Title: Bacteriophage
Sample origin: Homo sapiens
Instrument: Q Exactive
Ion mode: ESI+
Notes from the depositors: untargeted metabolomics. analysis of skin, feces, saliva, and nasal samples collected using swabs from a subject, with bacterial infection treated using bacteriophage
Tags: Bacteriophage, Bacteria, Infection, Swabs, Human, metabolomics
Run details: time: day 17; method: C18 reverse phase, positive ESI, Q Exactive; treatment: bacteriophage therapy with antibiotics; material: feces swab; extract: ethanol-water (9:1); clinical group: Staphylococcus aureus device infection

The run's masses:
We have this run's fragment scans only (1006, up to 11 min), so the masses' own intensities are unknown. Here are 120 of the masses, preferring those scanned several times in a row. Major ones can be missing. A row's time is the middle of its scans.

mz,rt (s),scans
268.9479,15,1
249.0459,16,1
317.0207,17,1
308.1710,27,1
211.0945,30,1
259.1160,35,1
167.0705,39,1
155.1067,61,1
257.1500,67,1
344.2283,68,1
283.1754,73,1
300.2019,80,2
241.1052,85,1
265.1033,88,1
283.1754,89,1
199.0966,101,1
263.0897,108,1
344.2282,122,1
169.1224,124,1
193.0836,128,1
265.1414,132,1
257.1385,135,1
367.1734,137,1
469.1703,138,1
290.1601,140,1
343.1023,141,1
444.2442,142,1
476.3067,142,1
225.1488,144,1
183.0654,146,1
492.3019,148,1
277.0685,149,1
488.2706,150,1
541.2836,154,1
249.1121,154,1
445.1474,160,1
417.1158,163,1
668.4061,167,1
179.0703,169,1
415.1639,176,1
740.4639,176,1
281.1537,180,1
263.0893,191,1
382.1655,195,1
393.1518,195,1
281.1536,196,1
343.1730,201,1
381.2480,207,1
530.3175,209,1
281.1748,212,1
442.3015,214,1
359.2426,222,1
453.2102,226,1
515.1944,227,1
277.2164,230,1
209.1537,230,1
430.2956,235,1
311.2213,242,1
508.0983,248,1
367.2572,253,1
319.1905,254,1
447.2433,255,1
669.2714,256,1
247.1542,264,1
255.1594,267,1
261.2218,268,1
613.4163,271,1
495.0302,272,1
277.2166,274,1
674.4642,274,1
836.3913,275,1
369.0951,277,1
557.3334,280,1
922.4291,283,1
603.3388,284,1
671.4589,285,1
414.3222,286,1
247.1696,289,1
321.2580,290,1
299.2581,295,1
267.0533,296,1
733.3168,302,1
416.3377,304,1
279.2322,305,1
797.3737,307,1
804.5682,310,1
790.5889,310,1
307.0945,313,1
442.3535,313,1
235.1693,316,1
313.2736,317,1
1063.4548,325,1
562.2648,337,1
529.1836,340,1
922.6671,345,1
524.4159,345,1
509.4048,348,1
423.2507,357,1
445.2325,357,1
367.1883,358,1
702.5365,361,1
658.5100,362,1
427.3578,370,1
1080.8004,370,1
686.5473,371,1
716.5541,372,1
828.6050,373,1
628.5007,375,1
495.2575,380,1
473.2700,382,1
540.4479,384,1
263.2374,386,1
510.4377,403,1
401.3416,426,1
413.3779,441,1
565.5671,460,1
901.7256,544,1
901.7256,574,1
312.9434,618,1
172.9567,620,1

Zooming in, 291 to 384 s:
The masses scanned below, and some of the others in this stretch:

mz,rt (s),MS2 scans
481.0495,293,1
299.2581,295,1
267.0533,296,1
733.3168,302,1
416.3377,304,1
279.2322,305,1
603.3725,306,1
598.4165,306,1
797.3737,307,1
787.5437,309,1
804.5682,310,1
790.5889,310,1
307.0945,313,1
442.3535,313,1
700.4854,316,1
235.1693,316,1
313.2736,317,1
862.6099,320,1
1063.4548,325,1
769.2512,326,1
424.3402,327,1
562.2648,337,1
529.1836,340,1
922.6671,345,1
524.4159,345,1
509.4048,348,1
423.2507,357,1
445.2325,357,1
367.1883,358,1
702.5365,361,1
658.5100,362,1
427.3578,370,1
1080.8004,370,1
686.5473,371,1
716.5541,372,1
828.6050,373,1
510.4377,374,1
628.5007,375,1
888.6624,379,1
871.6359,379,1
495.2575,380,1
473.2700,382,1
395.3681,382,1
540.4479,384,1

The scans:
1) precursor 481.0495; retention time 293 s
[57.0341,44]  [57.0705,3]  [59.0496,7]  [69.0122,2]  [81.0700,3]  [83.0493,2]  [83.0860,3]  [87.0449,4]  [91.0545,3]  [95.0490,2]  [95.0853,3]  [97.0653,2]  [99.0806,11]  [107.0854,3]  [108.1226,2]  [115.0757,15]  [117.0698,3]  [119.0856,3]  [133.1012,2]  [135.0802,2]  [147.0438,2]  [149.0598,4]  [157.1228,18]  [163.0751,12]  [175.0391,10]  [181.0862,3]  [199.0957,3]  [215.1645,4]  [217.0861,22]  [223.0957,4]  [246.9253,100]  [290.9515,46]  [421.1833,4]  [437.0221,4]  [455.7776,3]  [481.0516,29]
By mass alone: 157.1228 C9H17O2+, 115.0757 C6H11O2+, 99.0806 C6H11O+, 59.0496 C3H7O+, 57.0341 C3H5O+. Formula candidates: C12H20N4NaO11P2+ 0.32.

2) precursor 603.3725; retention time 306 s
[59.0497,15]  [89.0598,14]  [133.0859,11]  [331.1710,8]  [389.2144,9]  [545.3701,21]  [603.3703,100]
Likely formula C29H56O11 ([M+Na]+, ion C29H56NaO11+). Another ion of the same compound would help confirm this.
Peak assignments: m/z 603.3703 C29H56NaO11+ (precursor); m/z 545.3701 C29H53O9+; m/z 389.2144 C17H34NaO8+; m/z 133.0859 C6H13O3+; m/z 89.0598 C4H9O2+; m/z 59.0497 C3H7O+

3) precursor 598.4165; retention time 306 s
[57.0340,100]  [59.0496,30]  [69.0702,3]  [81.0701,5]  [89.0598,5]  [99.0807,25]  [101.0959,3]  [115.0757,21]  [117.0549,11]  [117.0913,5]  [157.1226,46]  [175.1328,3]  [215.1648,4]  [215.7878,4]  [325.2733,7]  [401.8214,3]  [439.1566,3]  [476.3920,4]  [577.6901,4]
Appears at about the same time as scan 2, and the two masses fit one molecule, C29H56O11, as [M+Na]+ there and [M+NH4]+ here. So this ion is probably C29H60NO11+.
Peak assignments: m/z 325.2733 C20H37O3+; m/z 157.1226 C9H17O2+; m/z 117.0913 C6H13O2+; m/z 117.0549 C5H9O3+; m/z 115.0757 C6H11O2+; m/z 99.0807 C6H11O+; m/z 89.0598 C4H9O2+; m/z 81.0701 C6H9+; m/z 59.0496 C3H7O+; m/z 57.0340 C3H5O+

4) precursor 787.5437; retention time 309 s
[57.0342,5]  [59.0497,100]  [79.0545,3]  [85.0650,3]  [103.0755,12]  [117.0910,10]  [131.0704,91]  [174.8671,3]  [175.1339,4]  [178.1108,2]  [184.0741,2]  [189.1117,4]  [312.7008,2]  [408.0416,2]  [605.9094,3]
By mass alone: 131.0704 C6H11O3+, 117.0910 C6H13O2+, 103.0755 C5H11O2+, 59.0497 C3H7O+.

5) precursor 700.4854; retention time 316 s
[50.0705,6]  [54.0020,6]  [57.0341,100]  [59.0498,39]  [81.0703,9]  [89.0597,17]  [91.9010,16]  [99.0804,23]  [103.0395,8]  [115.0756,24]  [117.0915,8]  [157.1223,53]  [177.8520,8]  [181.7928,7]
Formula candidates: C34H70NO13+ 0.60. If right, neutral C34H66O13, [M+NH4]+. Under C34H70NO13+: fragments: 157.1223 C9H17O2+, 117.0915 C6H13O2+, 115.0756 C6H11O2+, 103.0395 C4H7O3+, 99.0804 C6H11O+, 89.0597 C4H9O2+, 81.0703 C6H9+, 59.0498 C3H7O+, 57.0341 C3H5O+.

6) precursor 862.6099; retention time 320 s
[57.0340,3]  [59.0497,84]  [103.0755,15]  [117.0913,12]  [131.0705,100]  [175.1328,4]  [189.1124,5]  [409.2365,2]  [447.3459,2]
By mass alone: 131.0705 C6H11O3+, 117.0913 C6H13O2+, 103.0755 C5H11O2+, 59.0497 C3H7O+.

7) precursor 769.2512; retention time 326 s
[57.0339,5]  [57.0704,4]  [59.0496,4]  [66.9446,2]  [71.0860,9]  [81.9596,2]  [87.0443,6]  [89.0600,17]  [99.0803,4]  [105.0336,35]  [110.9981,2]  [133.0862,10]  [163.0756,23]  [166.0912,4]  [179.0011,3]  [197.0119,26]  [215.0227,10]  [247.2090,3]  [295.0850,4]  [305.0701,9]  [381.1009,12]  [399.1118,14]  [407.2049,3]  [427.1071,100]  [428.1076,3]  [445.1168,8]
By mass alone: 133.0862 C6H13O3+, 89.0600 C4H9O2+, 87.0443 C4H7O2+, 71.0860 C5H11+.

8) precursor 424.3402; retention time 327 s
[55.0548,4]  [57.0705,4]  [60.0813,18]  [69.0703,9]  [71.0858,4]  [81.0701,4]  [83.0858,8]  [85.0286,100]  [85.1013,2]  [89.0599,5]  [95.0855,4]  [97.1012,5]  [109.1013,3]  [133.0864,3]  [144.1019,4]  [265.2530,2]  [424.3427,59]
By mass alone: 85.0286 C4H5O2+, 83.0858 C6H11+, 69.0703 C5H9+, 60.0813 C3H10N+.

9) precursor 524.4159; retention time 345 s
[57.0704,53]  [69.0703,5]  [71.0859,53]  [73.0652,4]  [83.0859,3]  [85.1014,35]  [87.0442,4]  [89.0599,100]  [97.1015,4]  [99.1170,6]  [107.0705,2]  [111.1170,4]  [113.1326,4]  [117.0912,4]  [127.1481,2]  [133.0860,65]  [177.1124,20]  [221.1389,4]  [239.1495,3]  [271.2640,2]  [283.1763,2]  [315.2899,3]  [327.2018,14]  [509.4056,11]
Likely formula C27H54O8 ([M+NH4]+, ion C27H58NO8+).
Peak assignments: m/z 327.2018 C14H31O8+; m/z 113.1326 C8H17+; m/z 111.1170 C8H15+; m/z 99.1170 C7H15+; m/z 85.1014 C6H13+; m/z 71.0859 C5H11+; m/z 69.0703 C5H9+; m/z 57.0704 C4H9+

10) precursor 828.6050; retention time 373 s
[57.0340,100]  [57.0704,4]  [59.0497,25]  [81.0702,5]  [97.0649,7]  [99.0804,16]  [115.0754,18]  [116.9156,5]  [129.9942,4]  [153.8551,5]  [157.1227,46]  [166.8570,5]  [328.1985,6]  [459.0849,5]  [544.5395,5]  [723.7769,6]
By mass alone: 157.1227 C9H17O2+, 115.0754 C6H11O2+, 99.0804 C6H11O+, 97.0649 C6H9O+, 81.0702 C6H9+, 59.0497 C3H7O+, 57.0340 C3H5O+.

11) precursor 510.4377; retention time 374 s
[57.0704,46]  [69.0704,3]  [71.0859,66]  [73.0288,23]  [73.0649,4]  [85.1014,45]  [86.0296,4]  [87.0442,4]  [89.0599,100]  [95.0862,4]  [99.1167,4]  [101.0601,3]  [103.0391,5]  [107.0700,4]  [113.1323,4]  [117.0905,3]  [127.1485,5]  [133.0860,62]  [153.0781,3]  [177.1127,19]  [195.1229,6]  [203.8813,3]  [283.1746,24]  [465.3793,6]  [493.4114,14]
[M+NH4]+ of C27H56O7; a weak lead is CCCCCCCCCCCCCCCOCCOCCOCCOCCOCCOCCO or something close to it. Likely class: Organooxygen compounds.
Structure candidates for C27H56O7 [M+NH4]+, most likely first: CCCCCCCCCCCCCCCOCCOCCOCCOCCOCCOCCO, p=0.37; none of these, p=0.63
Peak assignments: m/z 493.4114 C27H57O7+ loss of NH3; m/z 465.3793 C25H53O7+ loss of C2H7N; m/z 283.1746 C12H27O7+; m/z 195.1229 C8H19O5+; m/z 127.1485 C9H19+; m/z 103.0391 C4H7O3+; m/z 99.1167 C7H15+; m/z 87.0442 C4H7O2+; m/z 85.1014 C6H13+; m/z 73.0649 C4H9O+; m/z 73.0288 C3H5O2+; m/z 71.0859 C5H11+; m/z 57.0704 C4H9+

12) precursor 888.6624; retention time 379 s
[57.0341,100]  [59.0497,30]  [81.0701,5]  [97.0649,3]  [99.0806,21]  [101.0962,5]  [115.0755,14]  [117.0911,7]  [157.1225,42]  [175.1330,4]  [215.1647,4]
Ion formula probably C45H94NO15+.
Structure candidates for C45H90O15 [M+NH4]+, most likely first: C=CCOC(C)COC(C)COC(C)COC(C)COC(C)COC(C)COC(C)COC(C)COC(C)COC(C)COC(C)COC(C)COC(C)COC(C)CO (in silico), p=0.10; none of these, p=0.90
Peak assignments: m/z 157.1225 C9H17O2+; m/z 117.0911 C6H13O2+; m/z 115.0755 C6H11O2+; m/z 101.0962 C6H13O+; m/z 99.0806 C6H11O+; m/z 81.0701 C6H9+; m/z 59.0497 C3H7O+; m/z 57.0341 C3H5O+

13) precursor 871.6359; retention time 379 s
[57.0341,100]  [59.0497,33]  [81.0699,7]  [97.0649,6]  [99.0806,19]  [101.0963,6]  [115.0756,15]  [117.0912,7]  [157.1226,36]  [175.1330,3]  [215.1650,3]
By mass alone: 157.1226 C9H17O2+, 117.0912 C6H13O2+, 115.0756 C6H11O2+, 101.0963 C6H13O+, 99.0806 C6H11O+, 97.0649 C6H9O+, 81.0699 C6H9+, 59.0497 C3H7O+, 57.0341 C3H5O+.

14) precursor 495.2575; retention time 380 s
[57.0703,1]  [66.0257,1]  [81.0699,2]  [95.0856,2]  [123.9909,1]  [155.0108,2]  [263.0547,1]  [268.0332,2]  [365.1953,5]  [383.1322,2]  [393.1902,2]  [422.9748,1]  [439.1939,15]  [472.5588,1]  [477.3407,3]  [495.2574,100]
Likely formula C24H40O9 ([M+Na]+, ion C24H40NaO9+). Another ion of the same compound would help confirm this.
Peak assignments: m/z 495.2574 C24H40NaO9+ (precursor); m/z 439.1939 C20H32NaO9+ loss of C4H8; m/z 393.1902 C21H29O7+; m/z 383.1322 C16H24NaO9+; m/z 365.1953 C20H29O6+; m/z 263.0547 C13H11O6+; m/z 95.0856 C7H11+; m/z 81.0699 C6H9+; m/z 57.0703 C4H9+

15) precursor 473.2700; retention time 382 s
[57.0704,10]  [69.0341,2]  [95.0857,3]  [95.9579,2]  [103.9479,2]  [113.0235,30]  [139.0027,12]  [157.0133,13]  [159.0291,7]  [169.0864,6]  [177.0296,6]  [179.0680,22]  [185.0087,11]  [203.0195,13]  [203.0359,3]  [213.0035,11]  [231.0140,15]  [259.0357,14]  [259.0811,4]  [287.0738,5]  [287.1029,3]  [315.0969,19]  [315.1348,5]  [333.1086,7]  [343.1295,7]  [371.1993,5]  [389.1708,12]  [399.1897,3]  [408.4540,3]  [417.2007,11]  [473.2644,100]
By mass alone: 169.0864 C9H13O3+, 159.0291 C6H7O5+, 157.0133 C6H5O5+, 113.0235 C5H5O3+, 95.0857 C7H11+, 69.0341 C4H5O+, 57.0704 C4H9+.

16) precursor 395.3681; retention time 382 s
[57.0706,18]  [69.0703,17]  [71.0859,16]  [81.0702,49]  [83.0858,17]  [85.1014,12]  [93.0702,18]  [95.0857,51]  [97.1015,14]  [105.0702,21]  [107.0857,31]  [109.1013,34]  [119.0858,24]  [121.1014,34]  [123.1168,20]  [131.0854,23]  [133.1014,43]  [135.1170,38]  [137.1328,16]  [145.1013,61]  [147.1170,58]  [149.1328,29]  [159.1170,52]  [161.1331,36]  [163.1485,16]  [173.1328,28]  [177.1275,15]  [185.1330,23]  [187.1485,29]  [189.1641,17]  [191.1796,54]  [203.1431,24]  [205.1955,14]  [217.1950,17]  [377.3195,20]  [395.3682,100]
Likely formula C29H50O2 ([M+H-2H2O]+, ion C29H47+). Likely class: Steroids and steroid derivatives. A better scan would help confirm this.
Peak assignments: m/z 395.3682 C29H47+ (precursor); m/z 217.1950 C16H25+; m/z 205.1955 C15H25+; m/z 191.1796 C14H23+; m/z 189.1641 C14H21+; m/z 187.1485 C14H19+; m/z 185.1330 C14H17+; m/z 173.1328 C13H17+; m/z 163.1485 C12H19+; m/z 161.1331 C12H17+; m/z 159.1170 C12H15+; m/z 149.1328 C11H17+; m/z 147.1170 C11H15+; m/z 145.1013 C11H13+; m/z 137.1328 C10H17+; m/z 135.1170 C10H15+; m/z 133.1014 C10H13+; m/z 131.0854 C10H11+; m/z 123.1168 C9H15+; m/z 121.1014 C9H13+; m/z 119.0858 C9H11+; m/z 109.1013 C8H13+; m/z 107.0857 C8H11+; m/z 105.0702 C8H9+; m/z 97.1015 C7H13+; m/z 95.0857 C7H11+; m/z 93.0702 C7H9+; m/z 85.1014 C6H13+; m/z 83.0858 C6H11+; m/z 81.0702 C6H9+; m/z 71.0859 C5H11+; m/z 69.0703 C5H9+; m/z 57.0706 C4H9+

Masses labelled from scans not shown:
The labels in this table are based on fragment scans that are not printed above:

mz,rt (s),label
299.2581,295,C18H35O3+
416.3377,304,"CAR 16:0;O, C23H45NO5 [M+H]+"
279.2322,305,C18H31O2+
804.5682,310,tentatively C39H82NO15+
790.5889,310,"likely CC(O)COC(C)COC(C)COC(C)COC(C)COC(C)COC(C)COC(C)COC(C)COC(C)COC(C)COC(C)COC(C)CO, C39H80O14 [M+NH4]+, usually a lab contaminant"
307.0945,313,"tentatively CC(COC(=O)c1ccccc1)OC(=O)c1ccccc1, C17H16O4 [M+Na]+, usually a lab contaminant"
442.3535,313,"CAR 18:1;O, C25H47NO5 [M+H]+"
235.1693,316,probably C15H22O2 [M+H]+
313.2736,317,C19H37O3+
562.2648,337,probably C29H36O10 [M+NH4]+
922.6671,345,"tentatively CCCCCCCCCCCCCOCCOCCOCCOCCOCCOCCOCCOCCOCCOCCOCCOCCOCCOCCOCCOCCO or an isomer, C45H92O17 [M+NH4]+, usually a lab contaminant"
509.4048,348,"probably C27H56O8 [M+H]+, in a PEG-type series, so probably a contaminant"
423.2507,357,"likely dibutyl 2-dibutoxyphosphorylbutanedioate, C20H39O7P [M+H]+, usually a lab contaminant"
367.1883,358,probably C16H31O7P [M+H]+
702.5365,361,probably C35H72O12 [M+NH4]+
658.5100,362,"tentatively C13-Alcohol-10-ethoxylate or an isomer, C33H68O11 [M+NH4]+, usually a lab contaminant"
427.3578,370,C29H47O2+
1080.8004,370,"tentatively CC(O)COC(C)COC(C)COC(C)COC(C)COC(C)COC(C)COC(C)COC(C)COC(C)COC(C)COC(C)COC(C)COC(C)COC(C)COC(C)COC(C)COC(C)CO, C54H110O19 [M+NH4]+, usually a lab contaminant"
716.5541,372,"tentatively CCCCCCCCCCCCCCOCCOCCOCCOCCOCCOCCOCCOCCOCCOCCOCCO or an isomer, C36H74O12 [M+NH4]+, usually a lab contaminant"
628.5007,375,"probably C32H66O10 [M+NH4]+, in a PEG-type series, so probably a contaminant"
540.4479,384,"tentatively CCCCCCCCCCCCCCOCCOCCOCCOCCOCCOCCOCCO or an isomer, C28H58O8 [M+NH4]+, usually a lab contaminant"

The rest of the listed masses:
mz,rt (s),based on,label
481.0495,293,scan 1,not assigned
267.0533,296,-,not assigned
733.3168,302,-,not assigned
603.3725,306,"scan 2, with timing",probably [M+Na]+ of the molecule that gives 598.4165 (C29H56O11)
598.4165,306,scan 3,probably C29H56O11 [M+NH4]+
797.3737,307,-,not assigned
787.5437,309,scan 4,not assigned
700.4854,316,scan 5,not assigned
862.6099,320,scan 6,not assigned
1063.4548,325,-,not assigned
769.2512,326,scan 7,not assigned
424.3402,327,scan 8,not assigned
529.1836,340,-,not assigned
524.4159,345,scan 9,probably C27H54O8 [M+NH4]+
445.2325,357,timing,"probably [M+Na]+ of the molecule that gives 423.2507 (likely dibutyl 2-dibutoxyphosphorylbutanedioate), usually a lab contaminant"
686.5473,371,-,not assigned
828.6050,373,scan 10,not assigned
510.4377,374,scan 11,"tentatively CCCCCCCCCCCCCCCOCCOCCOCCOCCOCCOCCO or an isomer, C27H56O7 [M+NH4]+, usually a lab contaminant"
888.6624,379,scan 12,tentatively C45H94NO15+
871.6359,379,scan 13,not assigned
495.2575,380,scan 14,probably C24H40O9 [M+Na]+
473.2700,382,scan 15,not assigned
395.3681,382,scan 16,probably C29H50O2 [M+H-2H2O]+

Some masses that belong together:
- At 306 s, 2 masses probably come from one molecule, C29H56O11: 598.4165 [M+NH4]+ and 603.3725 [M+Na]+.
- At 357 s, 2 masses probably come from one molecule, likely dibutyl 2-dibutoxyphosphorylbutanedioate (C20H39O7P), usually a lab contaminant: 423.2507 [M+H]+ and 445.2325 [M+Na]+.